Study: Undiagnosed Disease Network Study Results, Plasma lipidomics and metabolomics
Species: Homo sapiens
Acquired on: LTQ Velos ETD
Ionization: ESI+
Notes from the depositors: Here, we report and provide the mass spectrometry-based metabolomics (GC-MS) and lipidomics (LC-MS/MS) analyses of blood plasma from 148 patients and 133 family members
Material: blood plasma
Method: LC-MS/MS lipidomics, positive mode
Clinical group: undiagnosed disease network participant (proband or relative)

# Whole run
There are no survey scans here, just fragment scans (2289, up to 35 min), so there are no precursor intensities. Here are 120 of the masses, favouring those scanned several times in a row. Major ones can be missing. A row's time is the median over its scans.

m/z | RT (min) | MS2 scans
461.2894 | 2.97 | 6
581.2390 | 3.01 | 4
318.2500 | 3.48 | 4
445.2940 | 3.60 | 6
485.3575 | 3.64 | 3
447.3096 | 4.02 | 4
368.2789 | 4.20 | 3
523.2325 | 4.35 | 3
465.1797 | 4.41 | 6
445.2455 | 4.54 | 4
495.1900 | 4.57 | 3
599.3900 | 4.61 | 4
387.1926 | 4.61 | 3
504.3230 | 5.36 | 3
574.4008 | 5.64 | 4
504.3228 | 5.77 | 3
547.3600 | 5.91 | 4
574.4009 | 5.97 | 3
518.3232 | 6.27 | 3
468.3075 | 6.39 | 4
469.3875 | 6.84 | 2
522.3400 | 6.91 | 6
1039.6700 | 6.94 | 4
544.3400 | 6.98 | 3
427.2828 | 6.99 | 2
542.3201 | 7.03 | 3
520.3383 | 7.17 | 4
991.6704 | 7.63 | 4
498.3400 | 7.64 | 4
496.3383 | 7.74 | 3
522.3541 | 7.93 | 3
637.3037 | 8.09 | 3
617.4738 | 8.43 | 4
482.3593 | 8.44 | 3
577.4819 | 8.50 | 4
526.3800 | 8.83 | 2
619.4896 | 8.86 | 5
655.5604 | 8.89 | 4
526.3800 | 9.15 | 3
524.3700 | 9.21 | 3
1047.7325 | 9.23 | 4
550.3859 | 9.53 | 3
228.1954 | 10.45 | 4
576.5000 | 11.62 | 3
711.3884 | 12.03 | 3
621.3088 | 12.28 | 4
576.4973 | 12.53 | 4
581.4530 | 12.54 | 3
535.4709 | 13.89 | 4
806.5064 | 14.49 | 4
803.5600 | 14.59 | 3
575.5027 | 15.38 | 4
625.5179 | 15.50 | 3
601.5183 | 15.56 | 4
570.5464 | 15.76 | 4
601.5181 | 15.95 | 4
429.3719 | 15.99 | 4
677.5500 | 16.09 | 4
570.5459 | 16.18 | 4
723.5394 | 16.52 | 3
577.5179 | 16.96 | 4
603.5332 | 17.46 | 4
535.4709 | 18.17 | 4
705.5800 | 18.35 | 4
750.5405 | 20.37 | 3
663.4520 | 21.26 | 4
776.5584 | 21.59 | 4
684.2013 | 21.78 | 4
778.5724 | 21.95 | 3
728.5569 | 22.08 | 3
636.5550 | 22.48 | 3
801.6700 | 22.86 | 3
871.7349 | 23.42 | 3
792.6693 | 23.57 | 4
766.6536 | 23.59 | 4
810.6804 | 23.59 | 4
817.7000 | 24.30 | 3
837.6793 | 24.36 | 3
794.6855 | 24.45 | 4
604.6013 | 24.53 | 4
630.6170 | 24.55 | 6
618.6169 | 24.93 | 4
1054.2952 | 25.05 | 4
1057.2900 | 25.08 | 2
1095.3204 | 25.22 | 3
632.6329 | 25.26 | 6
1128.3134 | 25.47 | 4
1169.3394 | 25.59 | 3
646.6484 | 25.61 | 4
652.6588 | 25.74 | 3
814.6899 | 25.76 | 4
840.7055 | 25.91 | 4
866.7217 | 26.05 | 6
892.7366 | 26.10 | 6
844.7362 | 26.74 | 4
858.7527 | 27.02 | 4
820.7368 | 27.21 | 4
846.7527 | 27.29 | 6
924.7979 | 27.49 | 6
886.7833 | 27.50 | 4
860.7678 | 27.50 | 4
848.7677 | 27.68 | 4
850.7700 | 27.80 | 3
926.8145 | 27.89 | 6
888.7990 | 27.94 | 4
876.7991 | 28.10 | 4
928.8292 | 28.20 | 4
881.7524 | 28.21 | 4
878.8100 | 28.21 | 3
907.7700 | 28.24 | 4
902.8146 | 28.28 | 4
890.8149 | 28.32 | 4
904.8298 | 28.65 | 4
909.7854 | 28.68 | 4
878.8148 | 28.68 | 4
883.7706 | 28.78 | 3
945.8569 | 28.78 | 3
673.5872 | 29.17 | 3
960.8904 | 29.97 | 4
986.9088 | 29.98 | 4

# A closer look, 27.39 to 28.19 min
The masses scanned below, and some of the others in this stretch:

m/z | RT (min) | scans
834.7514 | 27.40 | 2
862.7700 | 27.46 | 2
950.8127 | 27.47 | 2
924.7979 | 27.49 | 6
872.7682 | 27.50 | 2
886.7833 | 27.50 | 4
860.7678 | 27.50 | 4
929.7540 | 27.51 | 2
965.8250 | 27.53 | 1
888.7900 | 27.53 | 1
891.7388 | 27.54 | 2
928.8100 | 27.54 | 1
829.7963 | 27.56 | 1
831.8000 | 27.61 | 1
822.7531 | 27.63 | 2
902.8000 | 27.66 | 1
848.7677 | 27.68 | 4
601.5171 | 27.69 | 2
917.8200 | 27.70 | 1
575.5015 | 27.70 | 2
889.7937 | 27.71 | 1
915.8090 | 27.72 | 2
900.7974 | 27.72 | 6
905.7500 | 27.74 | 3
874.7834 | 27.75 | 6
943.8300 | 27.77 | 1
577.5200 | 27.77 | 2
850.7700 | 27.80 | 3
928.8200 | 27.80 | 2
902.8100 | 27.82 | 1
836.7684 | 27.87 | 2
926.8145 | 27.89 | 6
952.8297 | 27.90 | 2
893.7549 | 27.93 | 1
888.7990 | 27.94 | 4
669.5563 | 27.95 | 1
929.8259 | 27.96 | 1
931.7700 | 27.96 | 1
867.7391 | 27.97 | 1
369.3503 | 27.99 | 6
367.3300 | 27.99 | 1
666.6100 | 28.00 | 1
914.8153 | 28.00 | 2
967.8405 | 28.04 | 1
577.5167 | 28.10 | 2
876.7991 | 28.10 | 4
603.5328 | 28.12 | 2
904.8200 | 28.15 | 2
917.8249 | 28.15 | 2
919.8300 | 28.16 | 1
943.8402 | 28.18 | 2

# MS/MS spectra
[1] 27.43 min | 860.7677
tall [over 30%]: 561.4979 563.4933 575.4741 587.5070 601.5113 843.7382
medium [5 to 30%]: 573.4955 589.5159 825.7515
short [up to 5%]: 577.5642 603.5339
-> Best ion formula, uncertain: C54H102NO6+. This scan alone may not settle the call.

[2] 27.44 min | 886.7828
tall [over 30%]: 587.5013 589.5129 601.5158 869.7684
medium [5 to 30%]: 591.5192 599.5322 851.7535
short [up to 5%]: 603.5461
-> The ion is C56H104NO6+. This scan alone may not settle the call.

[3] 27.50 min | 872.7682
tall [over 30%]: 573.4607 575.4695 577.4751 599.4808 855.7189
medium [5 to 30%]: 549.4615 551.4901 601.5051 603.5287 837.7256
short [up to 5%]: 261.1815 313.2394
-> Best ion formula, uncertain: C55H102NO6+. Some main peaks are unassigned, so the spectrum may be mixed.

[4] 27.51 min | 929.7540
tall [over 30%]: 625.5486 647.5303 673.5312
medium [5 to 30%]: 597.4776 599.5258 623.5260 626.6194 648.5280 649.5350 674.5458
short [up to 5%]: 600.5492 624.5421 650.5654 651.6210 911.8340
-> The ion is C59H102NaO6+. This scan alone may not settle the call.

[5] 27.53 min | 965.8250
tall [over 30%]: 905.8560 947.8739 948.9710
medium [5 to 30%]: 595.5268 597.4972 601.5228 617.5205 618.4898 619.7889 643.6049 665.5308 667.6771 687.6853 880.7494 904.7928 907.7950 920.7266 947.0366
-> Best ion formula, uncertain: C61H109N2O6+. Another ion of the same compound would help confirm this.

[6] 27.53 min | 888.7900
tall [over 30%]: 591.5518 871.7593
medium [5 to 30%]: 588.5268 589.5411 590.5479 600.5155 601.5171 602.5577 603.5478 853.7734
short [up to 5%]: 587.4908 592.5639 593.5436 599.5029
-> Best ion formula, uncertain: C56H104NO6+. The selected precursor is its M+2 isotope peak. Confidence 0.87.

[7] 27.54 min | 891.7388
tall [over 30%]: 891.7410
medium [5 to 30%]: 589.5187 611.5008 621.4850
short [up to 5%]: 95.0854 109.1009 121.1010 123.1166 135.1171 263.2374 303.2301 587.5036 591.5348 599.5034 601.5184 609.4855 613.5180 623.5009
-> Best ion formula, uncertain: C56H100NaO6+.
Annotated peaks: 95.0854 C7H11+ | 109.1009 C8H13+ | 121.1010 C9H13+ | 123.1166 C9H15+ | 135.1171 C10H15+ | 263.2374 C18H31O+ | 303.2301 C18H32NaO2+ | 587.5036 C38H67O4+ | 589.5187 C38H69O4+ | 591.5348 C38H71O4+ | 599.5034 C39H67O4+ | 621.4850 C39H66NaO4+ | 891.7410 precursor

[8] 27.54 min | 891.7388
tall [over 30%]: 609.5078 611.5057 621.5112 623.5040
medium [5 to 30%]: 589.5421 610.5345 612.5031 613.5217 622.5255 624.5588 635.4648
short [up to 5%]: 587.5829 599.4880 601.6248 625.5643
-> The ion is C56H100NaO6+. This scan alone may not settle the call.

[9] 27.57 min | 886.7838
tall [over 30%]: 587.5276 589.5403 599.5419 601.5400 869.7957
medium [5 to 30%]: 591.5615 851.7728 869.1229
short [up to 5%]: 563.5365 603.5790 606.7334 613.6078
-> Best ion formula, uncertain: C56H104NO6+.

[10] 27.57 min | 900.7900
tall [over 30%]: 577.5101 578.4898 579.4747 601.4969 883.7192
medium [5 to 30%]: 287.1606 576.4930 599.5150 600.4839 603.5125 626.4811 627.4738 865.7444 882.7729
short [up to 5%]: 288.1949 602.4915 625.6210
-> The ion is C57H104NO6+. The selected precursor is its M+2 isotope peak.

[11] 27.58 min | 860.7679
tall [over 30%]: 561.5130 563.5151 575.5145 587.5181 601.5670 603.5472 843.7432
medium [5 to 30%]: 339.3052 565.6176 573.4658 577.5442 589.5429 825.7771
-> Best ion formula, uncertain: C54H102NO6+.

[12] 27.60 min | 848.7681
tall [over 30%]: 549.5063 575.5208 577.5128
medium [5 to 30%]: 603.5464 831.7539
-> Best ion formula, uncertain: C53H102NO6+.

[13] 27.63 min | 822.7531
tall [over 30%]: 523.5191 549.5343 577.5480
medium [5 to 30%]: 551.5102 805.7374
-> Best ion formula, uncertain: C51H100NO6+. This scan alone may not settle the call.

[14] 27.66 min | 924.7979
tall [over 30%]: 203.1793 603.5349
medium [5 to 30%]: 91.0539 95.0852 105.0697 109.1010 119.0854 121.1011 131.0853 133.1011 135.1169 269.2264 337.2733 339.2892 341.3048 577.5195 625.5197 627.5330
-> triacylglycerol; TG 56:6; C59H102O6; [M+NH4]+. Only the total of carbons and double bonds is known.
Annotated peaks: 91.0539 C7H7+ | 95.0852 C7H11+ | 105.0697 C8H9+ | 109.1010 C8H13+ | 119.0854 C9H11+ | 121.1011 C9H13+ | 131.0853 C10H11+ | 133.1011 C10H13+ | 135.1169 C10H15+ | 203.1793 C15H23+ | 269.2264 C20H29+ | 337.2733 C21H37O3+ | 339.2892 C21H39O3+ | 341.3048 C21H41O3+ | 577.5195 C37H69O4+ | 603.5349 C39H71O4+ | 625.5197 C41H69O4+ | 627.5330 C41H71O4+

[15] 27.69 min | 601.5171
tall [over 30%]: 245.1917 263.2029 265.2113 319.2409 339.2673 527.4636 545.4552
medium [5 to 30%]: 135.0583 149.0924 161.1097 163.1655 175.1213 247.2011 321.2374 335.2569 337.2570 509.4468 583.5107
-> Best ion formula, uncertain: C39H69O4+.

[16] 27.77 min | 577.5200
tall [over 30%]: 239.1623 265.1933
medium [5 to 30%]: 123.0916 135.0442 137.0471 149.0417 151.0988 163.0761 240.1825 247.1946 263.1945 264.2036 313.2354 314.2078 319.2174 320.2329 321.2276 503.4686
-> The ion is C37H69O4+. This scan alone may not settle the call.

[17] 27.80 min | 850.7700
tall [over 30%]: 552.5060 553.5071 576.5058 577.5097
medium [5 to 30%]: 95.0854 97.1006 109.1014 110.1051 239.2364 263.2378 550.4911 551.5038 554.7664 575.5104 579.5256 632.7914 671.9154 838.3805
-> By mass alone: 109.1014 C8H13+, 97.1006 C7H13+, 95.0854 C7H11+.

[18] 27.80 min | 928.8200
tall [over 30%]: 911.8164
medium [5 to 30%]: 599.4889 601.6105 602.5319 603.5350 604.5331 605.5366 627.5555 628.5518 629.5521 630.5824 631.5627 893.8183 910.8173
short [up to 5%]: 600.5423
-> The ion is C59H108NO6+. The selected precursor is its M+2 isotope peak.

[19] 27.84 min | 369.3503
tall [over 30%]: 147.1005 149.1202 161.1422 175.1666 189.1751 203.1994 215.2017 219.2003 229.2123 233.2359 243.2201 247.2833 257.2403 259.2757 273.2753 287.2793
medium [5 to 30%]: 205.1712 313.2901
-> Best ion formula, uncertain: C27H45+. This scan alone may not settle the call. Some main peaks are unassigned, so the spectrum may be mixed.

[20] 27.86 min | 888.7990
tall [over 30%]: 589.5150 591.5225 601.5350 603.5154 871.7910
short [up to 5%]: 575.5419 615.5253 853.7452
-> The ion is C56H106NO6+.

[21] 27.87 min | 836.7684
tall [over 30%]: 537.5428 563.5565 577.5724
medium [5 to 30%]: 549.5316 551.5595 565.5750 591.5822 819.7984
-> Best ion formula, uncertain: C52H102NO6+. This scan alone may not settle the call.

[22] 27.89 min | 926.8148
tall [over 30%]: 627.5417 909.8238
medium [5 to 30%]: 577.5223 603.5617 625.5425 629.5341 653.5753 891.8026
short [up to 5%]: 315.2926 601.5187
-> Best ion formula, uncertain: C59H108NO6+.

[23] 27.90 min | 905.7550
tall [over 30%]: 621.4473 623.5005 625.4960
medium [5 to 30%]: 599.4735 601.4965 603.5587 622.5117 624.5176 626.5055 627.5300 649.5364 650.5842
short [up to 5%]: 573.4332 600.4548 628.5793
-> Best ion formula, uncertain: C57H102NaO6+.
Annotated peaks: 601.4965 C40H66NaO2+ | 621.4473 C38H62NaO5+ | 627.5300 C39H72NaO4+ | 649.5364 C38H74NaO6+

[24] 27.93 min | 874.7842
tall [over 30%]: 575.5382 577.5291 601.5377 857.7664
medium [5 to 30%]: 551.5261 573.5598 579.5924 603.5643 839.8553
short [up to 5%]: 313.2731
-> Best ion formula, uncertain: C55H104NO6+. Confidence 0.82.
Annotated peaks: 573.5598 C39H73O2+ | 575.5382 C38H71O3+ | 601.5377 C36H73O6+

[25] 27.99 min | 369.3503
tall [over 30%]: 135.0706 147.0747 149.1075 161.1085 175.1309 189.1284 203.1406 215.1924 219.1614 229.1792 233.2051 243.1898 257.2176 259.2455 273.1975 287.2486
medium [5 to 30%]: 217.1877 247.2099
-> Best ion formula, uncertain: C27H45+. This scan alone may not settle the call. Some main peaks are unassigned, so the spectrum may be mixed.

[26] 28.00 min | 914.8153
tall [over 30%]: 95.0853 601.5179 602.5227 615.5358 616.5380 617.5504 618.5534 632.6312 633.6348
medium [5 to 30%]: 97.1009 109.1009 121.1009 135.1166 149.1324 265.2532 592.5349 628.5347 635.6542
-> The ion is C58H108NO6+. Confidence 0.99. Likely class: Glycerolipids.
Annotated peaks: 95.0853 C7H11+ | 97.1009 C7H13+ | 109.1009 C8H13+ | 121.1009 C9H13+ | 135.1166 C10H15+ | 149.1324 C11H17+ | 265.2532 C18H33O+ | 601.5179 C39H69O4+ | 615.5358 C40H71O4+ | 617.5504 C40H73O4+ | 632.6312 C42H82NO2+ | 633.6348 C46H81+

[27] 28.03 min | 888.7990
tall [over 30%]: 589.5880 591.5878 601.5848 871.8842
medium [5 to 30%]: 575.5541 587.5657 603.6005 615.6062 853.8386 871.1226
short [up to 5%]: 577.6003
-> Best ion formula, uncertain: C56H106NO6+. This scan alone may not settle the call.

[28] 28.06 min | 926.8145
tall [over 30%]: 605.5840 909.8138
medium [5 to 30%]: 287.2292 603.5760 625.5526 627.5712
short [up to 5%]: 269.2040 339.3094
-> Best ion formula, uncertain: C59H108NO6+. Confidence 0.74.
Annotated peaks: 605.5840 C40H77O3+ | 625.5526 C42H73O3+ | 627.5712 C42H75O3+ | 909.8138 C59H107NO5+•

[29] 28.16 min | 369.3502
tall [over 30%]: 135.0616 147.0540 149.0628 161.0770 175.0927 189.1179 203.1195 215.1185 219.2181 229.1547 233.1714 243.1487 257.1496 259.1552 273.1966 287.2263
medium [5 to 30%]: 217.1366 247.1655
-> The ion is C27H45+. This scan alone may not settle the call. Some main peaks are unassigned, so the spectrum may be mixed.

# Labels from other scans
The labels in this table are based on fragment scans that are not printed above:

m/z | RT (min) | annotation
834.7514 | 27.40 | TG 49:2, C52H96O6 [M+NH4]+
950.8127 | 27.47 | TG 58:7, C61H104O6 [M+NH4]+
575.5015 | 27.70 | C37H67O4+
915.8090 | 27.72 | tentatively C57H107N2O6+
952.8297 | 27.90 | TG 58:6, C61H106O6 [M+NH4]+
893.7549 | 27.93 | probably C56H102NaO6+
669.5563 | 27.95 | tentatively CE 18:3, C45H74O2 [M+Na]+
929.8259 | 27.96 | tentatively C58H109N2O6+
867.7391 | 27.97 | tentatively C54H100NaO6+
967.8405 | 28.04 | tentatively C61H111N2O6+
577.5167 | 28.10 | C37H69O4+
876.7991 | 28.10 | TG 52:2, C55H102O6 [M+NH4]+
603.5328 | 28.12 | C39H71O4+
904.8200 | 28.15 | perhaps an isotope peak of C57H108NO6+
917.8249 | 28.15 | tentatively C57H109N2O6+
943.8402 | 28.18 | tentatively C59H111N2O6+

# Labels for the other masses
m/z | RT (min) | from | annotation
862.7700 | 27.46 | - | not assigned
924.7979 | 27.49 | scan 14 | TG 56:6, C59H102O6 [M+NH4]+
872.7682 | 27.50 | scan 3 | tentatively C55H102NO6+ (the spectrum may be mixed)
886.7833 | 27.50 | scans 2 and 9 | probably C56H104NO6+
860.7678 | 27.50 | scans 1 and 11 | tentatively C54H102NO6+
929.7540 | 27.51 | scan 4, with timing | probably [M+Na]+ of the molecule that gives 924.7979 (TG 56:6)
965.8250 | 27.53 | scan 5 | tentatively C61H109N2O6+
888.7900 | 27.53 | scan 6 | perhaps an isotope peak of C56H104NO6+
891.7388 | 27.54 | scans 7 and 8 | tentatively C56H100NaO6+
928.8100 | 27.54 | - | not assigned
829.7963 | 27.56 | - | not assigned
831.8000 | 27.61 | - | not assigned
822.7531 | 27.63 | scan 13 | tentatively C51H100NO6+
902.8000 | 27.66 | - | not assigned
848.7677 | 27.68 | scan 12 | tentatively C53H102NO6+
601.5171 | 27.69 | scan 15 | tentatively C39H69O4+
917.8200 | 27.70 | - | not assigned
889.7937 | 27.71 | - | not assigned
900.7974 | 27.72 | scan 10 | perhaps an isotope peak of C57H104NO6+
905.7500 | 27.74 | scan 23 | tentatively C57H102NaO6+
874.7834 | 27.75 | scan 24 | tentatively C55H104NO6+
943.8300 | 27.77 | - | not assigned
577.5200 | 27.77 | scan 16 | probably C37H69O4+
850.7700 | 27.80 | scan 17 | not assigned
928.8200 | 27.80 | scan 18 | perhaps an isotope peak of C59H108NO6+
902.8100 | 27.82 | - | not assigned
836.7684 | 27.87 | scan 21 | tentatively C52H102NO6+
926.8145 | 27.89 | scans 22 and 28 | tentatively C59H108NO6+
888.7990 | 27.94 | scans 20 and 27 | probably C56H106NO6+
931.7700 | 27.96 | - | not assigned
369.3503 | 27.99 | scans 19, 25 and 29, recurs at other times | tentatively C27H45+ (the spectrum may be mixed) (perhaps background, or a peak's tail)
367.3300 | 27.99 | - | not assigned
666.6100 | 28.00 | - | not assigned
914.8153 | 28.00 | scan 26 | C58H108NO6+
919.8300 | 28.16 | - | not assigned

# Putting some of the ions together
- At 27.49 min, 2 masses probably come from one molecule, TG 56:6 (C59H102O6): 924.7979 [M+NH4]+ and 929.7540 [M+Na]+.